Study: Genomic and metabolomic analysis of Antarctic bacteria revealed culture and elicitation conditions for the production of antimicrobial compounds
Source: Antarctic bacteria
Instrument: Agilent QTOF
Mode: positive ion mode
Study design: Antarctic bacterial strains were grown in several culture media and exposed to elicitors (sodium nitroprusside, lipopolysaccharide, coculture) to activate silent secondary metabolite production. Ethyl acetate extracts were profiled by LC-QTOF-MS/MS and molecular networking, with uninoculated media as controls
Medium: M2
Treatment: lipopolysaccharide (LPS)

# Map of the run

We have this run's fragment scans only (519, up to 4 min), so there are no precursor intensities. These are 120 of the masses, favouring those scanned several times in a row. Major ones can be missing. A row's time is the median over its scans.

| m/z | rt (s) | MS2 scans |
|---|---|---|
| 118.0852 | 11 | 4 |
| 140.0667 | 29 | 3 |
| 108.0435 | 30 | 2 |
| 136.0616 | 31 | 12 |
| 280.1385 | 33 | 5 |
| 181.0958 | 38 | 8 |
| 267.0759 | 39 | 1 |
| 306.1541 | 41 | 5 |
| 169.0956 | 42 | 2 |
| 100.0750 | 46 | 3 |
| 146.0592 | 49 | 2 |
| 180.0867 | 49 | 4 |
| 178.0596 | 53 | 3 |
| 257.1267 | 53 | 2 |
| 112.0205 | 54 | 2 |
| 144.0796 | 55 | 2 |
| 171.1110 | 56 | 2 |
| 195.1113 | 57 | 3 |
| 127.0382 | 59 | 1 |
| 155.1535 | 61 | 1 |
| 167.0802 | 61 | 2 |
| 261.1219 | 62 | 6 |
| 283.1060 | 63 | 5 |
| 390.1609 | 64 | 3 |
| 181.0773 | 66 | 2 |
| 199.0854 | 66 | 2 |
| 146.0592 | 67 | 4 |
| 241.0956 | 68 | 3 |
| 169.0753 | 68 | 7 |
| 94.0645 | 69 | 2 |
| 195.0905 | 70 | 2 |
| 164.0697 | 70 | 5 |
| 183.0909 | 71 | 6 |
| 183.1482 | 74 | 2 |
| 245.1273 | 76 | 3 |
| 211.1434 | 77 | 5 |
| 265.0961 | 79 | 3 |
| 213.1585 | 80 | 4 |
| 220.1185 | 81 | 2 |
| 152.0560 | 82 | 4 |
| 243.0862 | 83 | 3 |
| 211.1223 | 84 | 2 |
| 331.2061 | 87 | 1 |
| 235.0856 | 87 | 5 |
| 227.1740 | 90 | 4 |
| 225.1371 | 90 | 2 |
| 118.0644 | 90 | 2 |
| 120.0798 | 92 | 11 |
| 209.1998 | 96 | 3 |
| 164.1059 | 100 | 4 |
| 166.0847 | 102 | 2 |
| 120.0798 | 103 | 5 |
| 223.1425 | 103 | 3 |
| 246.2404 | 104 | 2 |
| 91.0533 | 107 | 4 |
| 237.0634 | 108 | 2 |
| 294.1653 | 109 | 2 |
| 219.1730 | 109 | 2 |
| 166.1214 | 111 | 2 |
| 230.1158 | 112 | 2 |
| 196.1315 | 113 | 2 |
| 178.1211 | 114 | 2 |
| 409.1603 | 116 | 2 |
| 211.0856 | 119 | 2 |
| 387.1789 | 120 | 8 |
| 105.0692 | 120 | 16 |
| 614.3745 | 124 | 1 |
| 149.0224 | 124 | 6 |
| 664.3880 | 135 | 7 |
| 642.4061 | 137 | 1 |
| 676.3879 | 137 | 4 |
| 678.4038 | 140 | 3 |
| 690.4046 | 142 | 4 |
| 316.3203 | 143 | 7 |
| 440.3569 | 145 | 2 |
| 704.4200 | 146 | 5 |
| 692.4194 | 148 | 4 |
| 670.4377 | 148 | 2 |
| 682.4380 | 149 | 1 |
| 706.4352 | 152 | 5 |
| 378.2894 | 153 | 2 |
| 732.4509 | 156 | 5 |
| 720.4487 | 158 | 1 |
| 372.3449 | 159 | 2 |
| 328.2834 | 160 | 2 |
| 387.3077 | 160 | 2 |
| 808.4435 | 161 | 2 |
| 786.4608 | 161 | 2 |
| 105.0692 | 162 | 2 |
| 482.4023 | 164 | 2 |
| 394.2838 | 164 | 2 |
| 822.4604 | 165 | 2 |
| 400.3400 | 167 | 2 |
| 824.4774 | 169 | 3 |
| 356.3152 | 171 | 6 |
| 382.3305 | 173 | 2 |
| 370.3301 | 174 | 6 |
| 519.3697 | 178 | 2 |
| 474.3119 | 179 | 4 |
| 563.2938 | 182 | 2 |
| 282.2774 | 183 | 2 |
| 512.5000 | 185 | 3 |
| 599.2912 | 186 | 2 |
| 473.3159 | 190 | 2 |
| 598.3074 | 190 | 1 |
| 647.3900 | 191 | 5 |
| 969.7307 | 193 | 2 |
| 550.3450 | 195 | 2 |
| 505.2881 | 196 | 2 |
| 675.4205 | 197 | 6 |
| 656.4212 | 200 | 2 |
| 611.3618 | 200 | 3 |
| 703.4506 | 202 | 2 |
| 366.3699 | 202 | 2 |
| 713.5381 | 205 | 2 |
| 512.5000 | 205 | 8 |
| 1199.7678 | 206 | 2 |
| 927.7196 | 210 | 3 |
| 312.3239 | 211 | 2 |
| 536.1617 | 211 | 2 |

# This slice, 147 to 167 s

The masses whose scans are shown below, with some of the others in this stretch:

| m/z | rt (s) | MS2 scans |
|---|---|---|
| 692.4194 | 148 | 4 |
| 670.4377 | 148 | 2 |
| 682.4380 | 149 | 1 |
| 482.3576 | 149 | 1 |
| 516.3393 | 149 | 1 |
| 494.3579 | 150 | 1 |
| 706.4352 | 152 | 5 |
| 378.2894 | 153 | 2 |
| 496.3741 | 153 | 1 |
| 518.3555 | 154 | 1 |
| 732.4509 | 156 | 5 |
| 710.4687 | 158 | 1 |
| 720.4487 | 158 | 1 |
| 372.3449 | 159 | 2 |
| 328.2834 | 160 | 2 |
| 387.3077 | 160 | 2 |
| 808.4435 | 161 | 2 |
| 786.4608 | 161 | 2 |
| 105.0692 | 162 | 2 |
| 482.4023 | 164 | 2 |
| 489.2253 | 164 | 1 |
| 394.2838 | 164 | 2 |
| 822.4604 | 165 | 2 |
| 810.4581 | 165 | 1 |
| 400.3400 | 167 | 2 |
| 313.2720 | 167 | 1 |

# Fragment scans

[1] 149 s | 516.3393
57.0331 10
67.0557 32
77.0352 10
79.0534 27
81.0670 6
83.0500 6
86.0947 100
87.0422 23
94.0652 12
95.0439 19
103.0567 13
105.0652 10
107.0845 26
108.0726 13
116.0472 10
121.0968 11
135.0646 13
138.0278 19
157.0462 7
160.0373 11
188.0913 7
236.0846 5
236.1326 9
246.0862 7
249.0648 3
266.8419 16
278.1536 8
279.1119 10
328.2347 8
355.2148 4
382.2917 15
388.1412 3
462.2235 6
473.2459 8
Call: Small ions: 138.0278 C5H4N3O2+, 94.0652 C6H8N+, 87.0422 C4H7O2+, 86.0947 C5H12N+, 57.0331 C3H5O+.

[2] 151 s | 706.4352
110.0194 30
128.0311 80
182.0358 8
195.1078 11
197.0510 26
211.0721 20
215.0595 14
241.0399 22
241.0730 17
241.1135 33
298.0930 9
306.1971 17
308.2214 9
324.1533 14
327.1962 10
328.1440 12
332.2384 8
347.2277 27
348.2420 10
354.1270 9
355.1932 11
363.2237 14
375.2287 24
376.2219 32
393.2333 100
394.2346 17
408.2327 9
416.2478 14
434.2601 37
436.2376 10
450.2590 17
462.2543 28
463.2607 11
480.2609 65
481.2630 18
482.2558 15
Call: Likely formula C34H61N5O9 ([M+Na]+, ion C34H61N5NaO9+). Another ion of the same compound would help confirm this. Confidence 0.86.
Annotated peaks: 128.0311 C3H7NNaO3+; 306.1971 C20H24N3+

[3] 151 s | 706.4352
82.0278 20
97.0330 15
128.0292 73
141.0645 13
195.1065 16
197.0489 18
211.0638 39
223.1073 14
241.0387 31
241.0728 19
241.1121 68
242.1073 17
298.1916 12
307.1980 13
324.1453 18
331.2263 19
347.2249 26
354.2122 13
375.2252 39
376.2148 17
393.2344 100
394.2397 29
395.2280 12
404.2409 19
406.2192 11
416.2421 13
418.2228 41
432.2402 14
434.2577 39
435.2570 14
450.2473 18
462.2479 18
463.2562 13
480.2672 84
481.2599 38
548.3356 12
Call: Likely formula C34H61N5O9 ([M+Na]+, ion C34H61N5NaO9+). Another ion of the same compound would help confirm this. Confidence 0.86.
Annotated peaks: 82.0278 C4H4NO+; 195.1065 C5H15N4O4+; 241.1121 C6H17N4O6+; 242.1073 C5H16N5O6+; 298.1916 C18H24N3O+; 463.2562 C23H35N4O6+

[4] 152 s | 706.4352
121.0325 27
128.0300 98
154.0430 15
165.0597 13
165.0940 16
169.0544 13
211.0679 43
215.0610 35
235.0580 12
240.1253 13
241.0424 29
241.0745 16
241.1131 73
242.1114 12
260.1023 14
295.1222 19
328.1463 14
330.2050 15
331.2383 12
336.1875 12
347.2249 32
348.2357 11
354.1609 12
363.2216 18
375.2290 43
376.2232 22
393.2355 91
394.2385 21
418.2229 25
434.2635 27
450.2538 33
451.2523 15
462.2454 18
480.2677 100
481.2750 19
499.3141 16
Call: Likely formula C34H61N5O9 ([M+Na]+, ion C34H61N5NaO9+). Another ion of the same compound would help confirm this. Confidence 0.80.

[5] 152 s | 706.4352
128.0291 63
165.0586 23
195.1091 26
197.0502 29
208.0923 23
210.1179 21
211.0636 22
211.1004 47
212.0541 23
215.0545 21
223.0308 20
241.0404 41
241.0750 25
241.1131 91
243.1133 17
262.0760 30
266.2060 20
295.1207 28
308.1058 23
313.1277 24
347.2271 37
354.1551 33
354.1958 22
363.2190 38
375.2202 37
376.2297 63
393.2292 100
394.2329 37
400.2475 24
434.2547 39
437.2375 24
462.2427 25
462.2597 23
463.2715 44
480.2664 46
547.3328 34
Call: Likely formula C34H61N5O9 ([M+Na]+, ion C34H61N5NaO9+). Another ion of the same compound would help confirm this. Confidence 0.85.
Annotated peaks: 210.1179 C5H16N5O4+

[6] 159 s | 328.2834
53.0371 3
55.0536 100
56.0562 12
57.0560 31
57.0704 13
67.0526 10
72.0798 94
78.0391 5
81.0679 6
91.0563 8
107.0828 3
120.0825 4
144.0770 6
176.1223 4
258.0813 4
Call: Ion formula C19H38NO3+; adduct and structure open. Confidence 0.91. Likely class: Carboxylic acids and derivatives.
Annotated peaks: 55.0536 C4H7+; 57.0704 C4H9+; 67.0526 C5H7+; 72.0798 C4H10N+
Possible structures for C19H37NO3 [M+H]+ (probability): 20% Val-C14:0, CCCCCCCCCCCCCC(=O)NC(C(=O)O)C(C)C; 80% something else

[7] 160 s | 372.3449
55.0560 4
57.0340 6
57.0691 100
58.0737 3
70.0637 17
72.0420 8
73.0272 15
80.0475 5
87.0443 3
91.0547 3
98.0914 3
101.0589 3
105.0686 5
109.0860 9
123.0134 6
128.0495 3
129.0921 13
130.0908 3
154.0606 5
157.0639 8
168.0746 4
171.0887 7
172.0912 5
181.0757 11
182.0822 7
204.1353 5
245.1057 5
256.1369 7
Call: Ion formula probably C22H46NO3+. Confidence 0.57.
Annotated peaks: 57.0340 C3H5O+; 57.0691 C4H9+; 70.0637 C4H8N+; 73.0272 C3H5O2+; 105.0686 C8H9+; 129.0921 C7H13O2+

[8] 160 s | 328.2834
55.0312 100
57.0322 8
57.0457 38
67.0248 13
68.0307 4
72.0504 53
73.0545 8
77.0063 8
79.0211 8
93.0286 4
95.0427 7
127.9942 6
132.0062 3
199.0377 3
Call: Ion formula probably C19H38NO3+. A better scan would help confirm this. Some main peaks are unassigned, so the spectrum may be mixed.

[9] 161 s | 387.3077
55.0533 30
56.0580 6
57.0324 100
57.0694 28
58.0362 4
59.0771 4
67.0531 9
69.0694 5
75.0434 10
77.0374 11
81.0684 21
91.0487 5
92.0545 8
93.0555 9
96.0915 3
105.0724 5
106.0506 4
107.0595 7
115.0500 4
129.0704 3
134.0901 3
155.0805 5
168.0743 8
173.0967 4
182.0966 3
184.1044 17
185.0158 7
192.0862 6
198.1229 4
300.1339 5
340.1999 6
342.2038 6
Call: Likely formula C22H42O5 ([M+H]+, ion C22H43O5+). A better scan would help confirm this. Confidence 0.89.
Annotated peaks: 55.0533 C4H7+; 57.0324 C3H5O+; 57.0694 C4H9+; 67.0531 C5H7+; 69.0694 C5H9+; 75.0434 C3H7O2+; 77.0374 C6H5+; 81.0684 C6H9+; 93.0555 C3H9O3+; 173.0967 C12H13O+

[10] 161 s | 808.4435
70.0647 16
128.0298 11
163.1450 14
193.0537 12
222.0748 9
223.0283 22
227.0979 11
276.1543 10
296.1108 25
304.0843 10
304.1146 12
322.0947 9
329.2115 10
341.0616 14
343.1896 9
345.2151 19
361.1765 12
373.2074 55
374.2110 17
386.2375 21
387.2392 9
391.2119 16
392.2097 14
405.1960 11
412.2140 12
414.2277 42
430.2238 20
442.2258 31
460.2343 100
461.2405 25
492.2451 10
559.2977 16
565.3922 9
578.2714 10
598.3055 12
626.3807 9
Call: Small ions: 70.0647 C4H8N+.

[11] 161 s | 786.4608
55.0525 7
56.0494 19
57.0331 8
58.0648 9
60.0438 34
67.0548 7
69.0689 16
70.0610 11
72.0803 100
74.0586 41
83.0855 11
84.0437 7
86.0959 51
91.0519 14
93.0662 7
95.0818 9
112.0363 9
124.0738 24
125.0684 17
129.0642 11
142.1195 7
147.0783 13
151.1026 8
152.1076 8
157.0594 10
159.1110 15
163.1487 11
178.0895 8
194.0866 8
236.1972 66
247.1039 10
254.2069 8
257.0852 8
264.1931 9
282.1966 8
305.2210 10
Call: Small ions: 163.1487 C12H19+, 86.0959 C5H12N+, 83.0855 C6H11+, 74.0586 C3H8NO+, 72.0803 C4H10N+, 69.0689 C5H9+, 67.0548 C5H7+, 60.0438 C2H6NO+, 58.0648 C3H8N+, 57.0331 C3H5O+, 56.0494 C3H6N+, 55.0525 C4H7+.

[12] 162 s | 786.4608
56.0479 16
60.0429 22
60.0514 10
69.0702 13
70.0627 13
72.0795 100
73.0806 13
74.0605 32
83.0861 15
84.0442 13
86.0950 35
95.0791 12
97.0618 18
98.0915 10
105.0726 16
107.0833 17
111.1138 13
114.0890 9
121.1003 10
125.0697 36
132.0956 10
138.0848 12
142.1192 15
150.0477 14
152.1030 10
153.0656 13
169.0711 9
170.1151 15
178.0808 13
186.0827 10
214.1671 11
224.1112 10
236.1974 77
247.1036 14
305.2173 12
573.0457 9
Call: Small ions: 86.0950 C5H12N+, 84.0442 C4H6NO+, 83.0861 C6H11+, 74.0605 C3H8NO+, 72.0795 C4H10N+, 69.0702 C5H9+, 60.0429 C2H6NO+, 56.0479 C3H6N+.

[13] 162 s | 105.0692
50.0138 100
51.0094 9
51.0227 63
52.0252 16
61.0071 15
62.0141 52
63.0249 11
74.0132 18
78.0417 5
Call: Ion formula C8H9+; adduct and structure open. Possibly formed in the source. Confidence 1.00.
Annotated peaks: 51.0227 C4H3+ (C4H6 lost)

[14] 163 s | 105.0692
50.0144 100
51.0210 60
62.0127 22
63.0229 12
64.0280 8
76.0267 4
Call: Ion formula C8H9+; adduct and structure open. A better scan would help confirm this. Confidence 0.94.
Annotated peaks: 63.0229 C5H3+ (C3H6 lost)

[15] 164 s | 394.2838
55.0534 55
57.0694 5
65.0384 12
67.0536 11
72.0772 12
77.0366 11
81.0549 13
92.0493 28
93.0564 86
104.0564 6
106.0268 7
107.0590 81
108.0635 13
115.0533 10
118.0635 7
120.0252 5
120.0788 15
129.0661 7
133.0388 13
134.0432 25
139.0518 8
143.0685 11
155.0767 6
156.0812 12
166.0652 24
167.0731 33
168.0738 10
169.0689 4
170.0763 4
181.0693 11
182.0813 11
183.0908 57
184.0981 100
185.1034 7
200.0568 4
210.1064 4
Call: Small ions: 92.0493 C6H6N+, 55.0534 C4H7+.

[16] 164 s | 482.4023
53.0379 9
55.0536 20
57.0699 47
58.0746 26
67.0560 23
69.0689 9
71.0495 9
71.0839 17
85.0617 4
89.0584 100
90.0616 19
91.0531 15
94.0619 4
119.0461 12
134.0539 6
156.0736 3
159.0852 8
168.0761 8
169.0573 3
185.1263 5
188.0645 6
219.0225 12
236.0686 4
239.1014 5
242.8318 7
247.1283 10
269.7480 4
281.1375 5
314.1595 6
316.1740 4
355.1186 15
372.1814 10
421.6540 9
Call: Likely formula C25H52O7 ([M+NH4]+, ion C25H56NO7+). Confidence 0.83. Likely class: Organooxygen compounds. A better scan would help confirm this.
Annotated peaks: 53.0379 C4H5+; 55.0536 C4H7+; 57.0699 C4H9+; 69.0689 C5H9+; 71.0495 C4H7O+; 71.0839 C5H11+; 91.0531 C7H7+
Possible structures for C25H52O7 [M+NH4]+ (probability): 6% CCCCCCCCCCCCCOCCOCCOCCOCCOCCOCCO; 4% CC(C)CCCCCCCCCCOCCOCCOCCOCCOCCOCCO; 3% CCCCCCCOCCOCCOCCOCCOCCOCCOCCCCCC; 87% something else

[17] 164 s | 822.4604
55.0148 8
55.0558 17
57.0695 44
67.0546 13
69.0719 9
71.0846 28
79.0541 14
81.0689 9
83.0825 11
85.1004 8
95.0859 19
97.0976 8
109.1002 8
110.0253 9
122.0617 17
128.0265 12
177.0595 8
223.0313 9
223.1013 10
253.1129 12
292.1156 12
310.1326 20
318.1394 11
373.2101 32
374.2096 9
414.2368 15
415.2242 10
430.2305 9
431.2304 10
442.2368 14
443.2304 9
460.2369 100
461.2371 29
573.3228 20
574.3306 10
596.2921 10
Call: Small ions: 95.0859 C7H11+, 85.1004 C6H13+, 79.0541 C6H7+, 71.0846 C5H11+, 67.0546 C5H7+, 57.0695 C4H9+.

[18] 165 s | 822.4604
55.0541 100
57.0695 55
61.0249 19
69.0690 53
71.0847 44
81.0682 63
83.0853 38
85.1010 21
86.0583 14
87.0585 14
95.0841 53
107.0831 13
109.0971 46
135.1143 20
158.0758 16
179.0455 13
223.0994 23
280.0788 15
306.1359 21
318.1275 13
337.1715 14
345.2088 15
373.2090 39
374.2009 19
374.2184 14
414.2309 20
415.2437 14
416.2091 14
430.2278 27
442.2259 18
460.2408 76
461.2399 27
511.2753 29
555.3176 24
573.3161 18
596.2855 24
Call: Small ions: 86.0583 C4H8NO+, 85.1010 C6H13+, 83.0853 C6H11+, 71.0847 C5H11+, 69.0690 C5H9+, 57.0695 C4H9+, 55.0541 C4H7+.

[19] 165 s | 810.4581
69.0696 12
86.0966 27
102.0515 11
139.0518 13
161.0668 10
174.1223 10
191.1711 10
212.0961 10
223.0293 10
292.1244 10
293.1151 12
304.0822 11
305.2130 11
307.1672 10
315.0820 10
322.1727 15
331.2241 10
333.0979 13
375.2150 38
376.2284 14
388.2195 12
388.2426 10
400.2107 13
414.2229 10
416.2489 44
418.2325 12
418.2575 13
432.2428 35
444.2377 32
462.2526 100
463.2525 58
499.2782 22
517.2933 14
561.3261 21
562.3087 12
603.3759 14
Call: Small ions: 86.0966 C5H12N+, 69.0696 C5H9+.

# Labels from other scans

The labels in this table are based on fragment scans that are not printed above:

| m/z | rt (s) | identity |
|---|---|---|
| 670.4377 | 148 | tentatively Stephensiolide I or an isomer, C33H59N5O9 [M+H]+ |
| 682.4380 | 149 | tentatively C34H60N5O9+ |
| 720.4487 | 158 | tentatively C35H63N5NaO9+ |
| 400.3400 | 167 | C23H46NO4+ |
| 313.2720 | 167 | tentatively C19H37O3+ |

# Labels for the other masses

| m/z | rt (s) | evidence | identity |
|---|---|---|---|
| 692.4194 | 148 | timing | probably [M+Na]+ of the molecule that gives 670.4377 (tentatively Stephensiolide I or an isomer) |
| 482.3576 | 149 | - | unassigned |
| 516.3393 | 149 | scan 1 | unassigned |
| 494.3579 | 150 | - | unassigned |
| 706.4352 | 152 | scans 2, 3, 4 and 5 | probably C34H61N5O9 [M+Na]+ |
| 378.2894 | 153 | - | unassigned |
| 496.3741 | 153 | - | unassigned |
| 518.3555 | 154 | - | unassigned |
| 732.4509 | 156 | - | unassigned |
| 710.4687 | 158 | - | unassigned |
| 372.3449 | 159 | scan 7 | tentatively C22H46NO3+ |
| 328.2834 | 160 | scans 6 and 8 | C19H38NO3+ |
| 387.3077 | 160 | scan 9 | probably C22H42O5 [M+H]+ |
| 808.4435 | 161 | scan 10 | unassigned |
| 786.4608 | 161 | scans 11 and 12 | unassigned |
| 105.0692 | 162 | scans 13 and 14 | C8H9+ |
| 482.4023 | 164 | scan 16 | probably C25H52O7 [M+NH4]+ |
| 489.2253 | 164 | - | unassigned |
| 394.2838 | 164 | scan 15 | unassigned |
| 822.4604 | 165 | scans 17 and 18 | unassigned |
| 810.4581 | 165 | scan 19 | unassigned |

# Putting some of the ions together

- At 148 s, 2 masses probably come from one molecule, tentatively Stephensiolide I or an isomer (C33H59N5O9): 670.4377 [M+H]+ and 692.4194 [M+Na]+.